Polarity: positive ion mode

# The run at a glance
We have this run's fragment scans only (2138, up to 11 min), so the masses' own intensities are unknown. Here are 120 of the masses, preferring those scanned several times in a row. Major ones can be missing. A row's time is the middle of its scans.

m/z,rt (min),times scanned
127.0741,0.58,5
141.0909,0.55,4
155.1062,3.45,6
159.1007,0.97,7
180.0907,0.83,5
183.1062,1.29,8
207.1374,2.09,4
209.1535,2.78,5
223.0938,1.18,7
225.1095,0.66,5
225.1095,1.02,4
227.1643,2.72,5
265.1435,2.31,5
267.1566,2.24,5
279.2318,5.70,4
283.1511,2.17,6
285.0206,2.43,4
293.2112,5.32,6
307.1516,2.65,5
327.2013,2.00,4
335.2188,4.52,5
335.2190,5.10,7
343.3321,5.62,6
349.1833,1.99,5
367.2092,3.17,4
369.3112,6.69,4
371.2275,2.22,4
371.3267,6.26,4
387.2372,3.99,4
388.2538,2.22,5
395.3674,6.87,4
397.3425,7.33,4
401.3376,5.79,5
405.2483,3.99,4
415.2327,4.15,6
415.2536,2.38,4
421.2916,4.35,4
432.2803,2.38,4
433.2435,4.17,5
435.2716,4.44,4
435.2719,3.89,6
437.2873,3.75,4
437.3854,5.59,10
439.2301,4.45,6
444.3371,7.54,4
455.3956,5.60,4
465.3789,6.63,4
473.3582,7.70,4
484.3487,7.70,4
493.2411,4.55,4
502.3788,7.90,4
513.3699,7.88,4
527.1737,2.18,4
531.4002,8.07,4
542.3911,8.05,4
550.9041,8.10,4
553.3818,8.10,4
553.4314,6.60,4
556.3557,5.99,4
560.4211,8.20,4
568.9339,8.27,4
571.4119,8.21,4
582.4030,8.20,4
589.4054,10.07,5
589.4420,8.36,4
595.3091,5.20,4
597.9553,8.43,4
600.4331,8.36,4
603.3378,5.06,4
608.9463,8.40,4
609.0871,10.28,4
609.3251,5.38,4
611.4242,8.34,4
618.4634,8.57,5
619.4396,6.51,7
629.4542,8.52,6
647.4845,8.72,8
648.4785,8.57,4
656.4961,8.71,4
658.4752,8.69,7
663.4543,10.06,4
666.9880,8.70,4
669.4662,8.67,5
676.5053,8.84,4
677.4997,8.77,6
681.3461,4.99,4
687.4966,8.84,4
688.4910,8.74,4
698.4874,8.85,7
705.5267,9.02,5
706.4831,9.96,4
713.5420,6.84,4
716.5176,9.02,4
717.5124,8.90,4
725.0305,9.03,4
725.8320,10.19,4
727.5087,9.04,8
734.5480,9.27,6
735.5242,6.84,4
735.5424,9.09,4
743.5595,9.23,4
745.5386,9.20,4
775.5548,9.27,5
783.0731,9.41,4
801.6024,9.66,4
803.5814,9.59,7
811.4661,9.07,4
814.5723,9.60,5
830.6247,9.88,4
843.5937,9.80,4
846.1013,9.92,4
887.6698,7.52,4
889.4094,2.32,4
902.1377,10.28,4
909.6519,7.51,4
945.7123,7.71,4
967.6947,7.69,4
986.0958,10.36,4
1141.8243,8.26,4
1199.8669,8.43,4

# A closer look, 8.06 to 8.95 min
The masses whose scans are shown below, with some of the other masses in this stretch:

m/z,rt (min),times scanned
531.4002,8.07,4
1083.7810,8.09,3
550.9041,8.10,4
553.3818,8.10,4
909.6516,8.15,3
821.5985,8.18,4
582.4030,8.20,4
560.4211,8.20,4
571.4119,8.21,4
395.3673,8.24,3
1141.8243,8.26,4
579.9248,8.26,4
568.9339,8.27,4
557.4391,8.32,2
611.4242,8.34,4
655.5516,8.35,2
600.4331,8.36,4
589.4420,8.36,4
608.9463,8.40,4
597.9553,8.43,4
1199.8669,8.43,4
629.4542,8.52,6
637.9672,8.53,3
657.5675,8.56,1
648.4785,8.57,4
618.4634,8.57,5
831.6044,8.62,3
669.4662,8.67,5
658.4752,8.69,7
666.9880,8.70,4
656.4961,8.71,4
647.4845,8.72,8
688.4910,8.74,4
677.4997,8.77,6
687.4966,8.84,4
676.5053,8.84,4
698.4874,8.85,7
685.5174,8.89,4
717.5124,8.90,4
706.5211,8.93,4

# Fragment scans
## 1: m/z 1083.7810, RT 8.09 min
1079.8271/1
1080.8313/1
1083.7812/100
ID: Tentative composition C66H108NaO10+.

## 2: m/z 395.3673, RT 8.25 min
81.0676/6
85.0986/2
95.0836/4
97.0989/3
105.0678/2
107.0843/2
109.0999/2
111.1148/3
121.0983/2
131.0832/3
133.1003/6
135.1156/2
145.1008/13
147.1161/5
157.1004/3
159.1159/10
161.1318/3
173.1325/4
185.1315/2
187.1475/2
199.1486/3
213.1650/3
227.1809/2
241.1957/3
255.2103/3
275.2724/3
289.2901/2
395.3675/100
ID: Tentative composition C29H47+.
Peaks: 133.1003 C10H13+; 145.1008 C11H13+; 147.1161 C11H15+; 157.1004 C12H13+; 159.1159 C12H15+; 161.1318 C12H17+; 173.1325 C13H17+; 185.1315 C14H17+; 187.1475 C14H19+; 199.1486 C15H19+ (C14H28 lost); 241.1957 C18H25+ (C11H22 lost); 255.2103 C19H27+ (C10H20 lost); 275.2724 C20H35+ (C9H12 lost); 395.3675 C29H47+ (precursor)
Ranked candidates: Ikshusterol, CCC(CCC(C)C1CCC2C3C(O)C=C4CC(O)CCC4(C)C3CCC12C)C(C)C as [M+H-2H2O]+ (0.19); Stigmast-4-ene-3,6-diol, CCC(CCC(C)C1CCC2C3CC(O)C4=CC(O)CCC4(C)C3CCC12C)C(C)C as [M+H-2H2O]+ (0.04); CCC(CCC(C)C1CCC2C3C=CC4=CC=CCC4(C)C3CCC12C)C(C)C as [M+H]+ (0.04); none of these (0.73)

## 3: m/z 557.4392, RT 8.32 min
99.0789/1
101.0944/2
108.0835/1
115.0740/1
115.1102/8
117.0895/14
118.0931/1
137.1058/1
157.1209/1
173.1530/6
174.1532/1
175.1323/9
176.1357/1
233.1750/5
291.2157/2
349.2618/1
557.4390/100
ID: Ion formula C30H62NaO7+; adduct and structure open. Another ion of the same compound would help confirm this.

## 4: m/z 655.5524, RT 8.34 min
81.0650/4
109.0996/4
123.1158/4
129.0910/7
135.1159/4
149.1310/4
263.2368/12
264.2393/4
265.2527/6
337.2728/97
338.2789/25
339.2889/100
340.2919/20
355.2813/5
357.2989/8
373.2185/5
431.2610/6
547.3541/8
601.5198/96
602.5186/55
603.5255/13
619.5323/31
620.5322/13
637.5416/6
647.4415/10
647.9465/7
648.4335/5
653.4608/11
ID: Losses from the precursor: 2 H2O to 619.5323, 3 H2O to 601.5198. Low-mass fragments fit 129.0910 C7H13O2+. No confident formula. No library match.

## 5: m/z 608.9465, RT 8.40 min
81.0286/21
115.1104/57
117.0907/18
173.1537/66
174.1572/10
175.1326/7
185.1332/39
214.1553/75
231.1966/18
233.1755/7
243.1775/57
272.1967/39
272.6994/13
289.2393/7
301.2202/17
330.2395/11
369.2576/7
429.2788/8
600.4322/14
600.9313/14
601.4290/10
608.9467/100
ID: Low-mass fragments fit 173.1537 C10H21O2+, 117.0907 C6H13O2+. No confident formula. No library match.

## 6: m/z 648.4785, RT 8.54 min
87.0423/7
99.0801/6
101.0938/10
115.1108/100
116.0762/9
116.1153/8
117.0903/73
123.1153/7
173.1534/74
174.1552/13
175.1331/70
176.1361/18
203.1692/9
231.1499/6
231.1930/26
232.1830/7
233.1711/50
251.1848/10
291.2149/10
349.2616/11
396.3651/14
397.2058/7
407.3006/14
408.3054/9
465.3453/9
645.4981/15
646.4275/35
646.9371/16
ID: Low-mass fragments fit 173.1534 C10H21O2+, 99.0801 C6H11O+. No confident formula. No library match.

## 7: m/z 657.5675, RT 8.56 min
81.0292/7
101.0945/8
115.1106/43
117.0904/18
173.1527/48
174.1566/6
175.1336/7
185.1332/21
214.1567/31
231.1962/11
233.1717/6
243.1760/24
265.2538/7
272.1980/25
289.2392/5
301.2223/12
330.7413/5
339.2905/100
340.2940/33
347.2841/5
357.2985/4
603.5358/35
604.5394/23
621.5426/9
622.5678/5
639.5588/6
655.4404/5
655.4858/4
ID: Tentative composition C39H77O7+.
Peaks: 115.1106 C7H15O+; 117.0904 C6H13O2+; 173.1527 C10H21O2+; 357.2985 C21H41O4+; 603.5358 C39H71O4+ (3 H2O lost); 604.5394 C39H72O4+•; 621.5426 C39H73O5+ (2 H2O lost)

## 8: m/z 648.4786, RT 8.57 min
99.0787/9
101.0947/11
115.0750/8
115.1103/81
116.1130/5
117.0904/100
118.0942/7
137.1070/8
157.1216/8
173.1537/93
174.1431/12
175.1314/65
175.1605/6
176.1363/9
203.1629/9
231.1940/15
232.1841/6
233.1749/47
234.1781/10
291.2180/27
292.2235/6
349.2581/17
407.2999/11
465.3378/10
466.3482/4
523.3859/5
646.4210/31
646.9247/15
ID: Low-mass fragments fit 173.1537 C10H21O2+, 137.1070 C8H13N2+, 115.0750 C6H11O2+. No confident formula. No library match.

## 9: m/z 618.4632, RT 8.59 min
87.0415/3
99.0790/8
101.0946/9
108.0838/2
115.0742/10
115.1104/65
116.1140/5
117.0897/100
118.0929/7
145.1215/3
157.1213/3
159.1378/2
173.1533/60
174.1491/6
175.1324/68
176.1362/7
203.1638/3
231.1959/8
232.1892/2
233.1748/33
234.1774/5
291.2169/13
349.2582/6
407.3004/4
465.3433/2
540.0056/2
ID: Low-mass fragments fit 174.1491 C9H20NO2+, 173.1533 C10H21O2+. No confident formula. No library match.

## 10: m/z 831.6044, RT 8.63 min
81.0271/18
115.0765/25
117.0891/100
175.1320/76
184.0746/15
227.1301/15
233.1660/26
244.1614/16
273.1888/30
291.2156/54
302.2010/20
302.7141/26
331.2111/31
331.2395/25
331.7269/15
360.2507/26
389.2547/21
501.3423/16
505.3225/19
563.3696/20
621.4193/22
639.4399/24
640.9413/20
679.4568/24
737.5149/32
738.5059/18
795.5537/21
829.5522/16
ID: Tentative composition C42H87O15+. This spectrum alone may not be enough to confirm it. Some main peaks are unassigned, so the spectrum may be mixed.

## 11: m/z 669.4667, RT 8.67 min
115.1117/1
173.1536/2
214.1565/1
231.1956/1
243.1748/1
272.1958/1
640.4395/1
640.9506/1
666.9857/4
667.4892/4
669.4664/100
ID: Low-mass fragments fit 173.1536 C10H21O2+, 115.1117 C7H15O+. No confident formula. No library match.

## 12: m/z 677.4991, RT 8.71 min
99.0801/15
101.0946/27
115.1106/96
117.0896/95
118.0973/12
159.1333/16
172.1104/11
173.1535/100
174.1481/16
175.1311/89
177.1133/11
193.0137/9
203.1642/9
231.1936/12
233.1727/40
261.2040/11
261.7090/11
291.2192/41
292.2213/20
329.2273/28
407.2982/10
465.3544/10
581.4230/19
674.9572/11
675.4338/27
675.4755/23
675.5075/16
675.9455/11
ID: Low-mass fragments fit 173.1535 C10H21O2+, 118.0973 C4H12N3O+, 99.0801 C6H11O+. No confident formula. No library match.

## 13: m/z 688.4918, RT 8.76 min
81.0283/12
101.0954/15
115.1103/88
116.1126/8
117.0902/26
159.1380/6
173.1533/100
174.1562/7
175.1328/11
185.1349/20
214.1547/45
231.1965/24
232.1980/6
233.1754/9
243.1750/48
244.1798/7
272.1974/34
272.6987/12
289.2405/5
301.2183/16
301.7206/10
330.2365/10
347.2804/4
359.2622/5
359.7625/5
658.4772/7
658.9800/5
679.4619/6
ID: Low-mass fragments fit 173.1533 C10H21O2+, 159.1380 C9H19O2+. No confident formula. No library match.

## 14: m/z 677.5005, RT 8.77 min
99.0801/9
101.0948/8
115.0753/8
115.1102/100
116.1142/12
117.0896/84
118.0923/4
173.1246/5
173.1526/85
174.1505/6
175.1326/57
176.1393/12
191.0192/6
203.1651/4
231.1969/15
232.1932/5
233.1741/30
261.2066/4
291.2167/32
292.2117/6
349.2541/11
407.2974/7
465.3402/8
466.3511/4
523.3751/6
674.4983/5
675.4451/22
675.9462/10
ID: Low-mass fragments fit 115.0753 C6H11O2+, 99.0801 C6H11O+. No confident formula. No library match.

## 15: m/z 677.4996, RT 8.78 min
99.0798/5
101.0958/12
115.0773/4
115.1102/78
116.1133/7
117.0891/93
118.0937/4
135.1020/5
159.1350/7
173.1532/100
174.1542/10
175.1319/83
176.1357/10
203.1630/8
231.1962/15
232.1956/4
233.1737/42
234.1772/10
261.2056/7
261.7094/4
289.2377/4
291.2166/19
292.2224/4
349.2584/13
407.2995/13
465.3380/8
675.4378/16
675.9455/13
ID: Low-mass fragments fit 173.1532 C10H21O2+, 135.1020 C6H15O3+, 101.0958 C6H13O+. No confident formula. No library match.

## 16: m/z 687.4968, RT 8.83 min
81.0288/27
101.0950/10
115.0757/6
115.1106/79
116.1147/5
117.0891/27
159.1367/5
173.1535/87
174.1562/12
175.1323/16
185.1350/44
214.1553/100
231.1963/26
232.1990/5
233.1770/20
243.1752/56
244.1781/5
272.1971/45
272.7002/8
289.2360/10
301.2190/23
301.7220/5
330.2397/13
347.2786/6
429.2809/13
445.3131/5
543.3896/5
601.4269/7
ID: Low-mass fragments fit 173.1535 C10H21O2+, 115.0757 C6H11O2+. No confident formula. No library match.

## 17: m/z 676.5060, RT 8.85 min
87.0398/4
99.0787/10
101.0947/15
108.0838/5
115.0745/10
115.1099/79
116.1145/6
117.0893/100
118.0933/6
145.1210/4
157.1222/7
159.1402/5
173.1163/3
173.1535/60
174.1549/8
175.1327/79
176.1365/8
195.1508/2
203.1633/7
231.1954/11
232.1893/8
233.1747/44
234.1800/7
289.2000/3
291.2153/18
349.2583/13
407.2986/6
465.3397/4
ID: Low-mass fragments fit 173.1535 C10H21O2+, 157.1222 C9H17O2+. No confident formula. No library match.

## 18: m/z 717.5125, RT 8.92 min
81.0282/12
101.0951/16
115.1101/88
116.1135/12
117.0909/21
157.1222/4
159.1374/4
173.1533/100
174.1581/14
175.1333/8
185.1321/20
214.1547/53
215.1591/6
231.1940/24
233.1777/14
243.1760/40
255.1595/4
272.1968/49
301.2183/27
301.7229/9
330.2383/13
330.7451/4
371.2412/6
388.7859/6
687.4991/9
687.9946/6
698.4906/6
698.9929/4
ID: Low-mass fragments fit 173.1533 C10H21O2+, 117.0909 C6H13O2+. No confident formula. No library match.

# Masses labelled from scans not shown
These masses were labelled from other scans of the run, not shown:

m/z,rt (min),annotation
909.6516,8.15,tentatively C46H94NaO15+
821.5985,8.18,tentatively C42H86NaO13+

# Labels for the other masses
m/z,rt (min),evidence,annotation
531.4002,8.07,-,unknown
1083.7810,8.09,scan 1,tentatively C66H108NaO10+
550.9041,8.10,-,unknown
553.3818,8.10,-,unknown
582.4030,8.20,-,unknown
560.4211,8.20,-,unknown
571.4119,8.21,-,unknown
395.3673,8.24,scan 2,tentatively C29H47+
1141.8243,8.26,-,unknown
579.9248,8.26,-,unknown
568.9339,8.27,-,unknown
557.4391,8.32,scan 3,probably C30H62NaO7+
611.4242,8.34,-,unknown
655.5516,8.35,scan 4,unknown
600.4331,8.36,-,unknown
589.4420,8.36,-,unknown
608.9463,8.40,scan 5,unknown
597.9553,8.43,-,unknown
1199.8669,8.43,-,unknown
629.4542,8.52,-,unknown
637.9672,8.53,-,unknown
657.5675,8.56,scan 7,tentatively C39H77O7+
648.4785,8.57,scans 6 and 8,unknown
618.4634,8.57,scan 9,unknown
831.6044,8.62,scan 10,tentatively C42H87O15+ (the spectrum may be mixed)
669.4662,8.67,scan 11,unknown
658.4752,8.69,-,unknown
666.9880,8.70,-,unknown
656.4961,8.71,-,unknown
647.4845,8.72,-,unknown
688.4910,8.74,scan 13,unknown
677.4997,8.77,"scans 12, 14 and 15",unknown
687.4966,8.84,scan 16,unknown
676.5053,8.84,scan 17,unknown
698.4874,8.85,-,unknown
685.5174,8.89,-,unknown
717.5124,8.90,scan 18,unknown
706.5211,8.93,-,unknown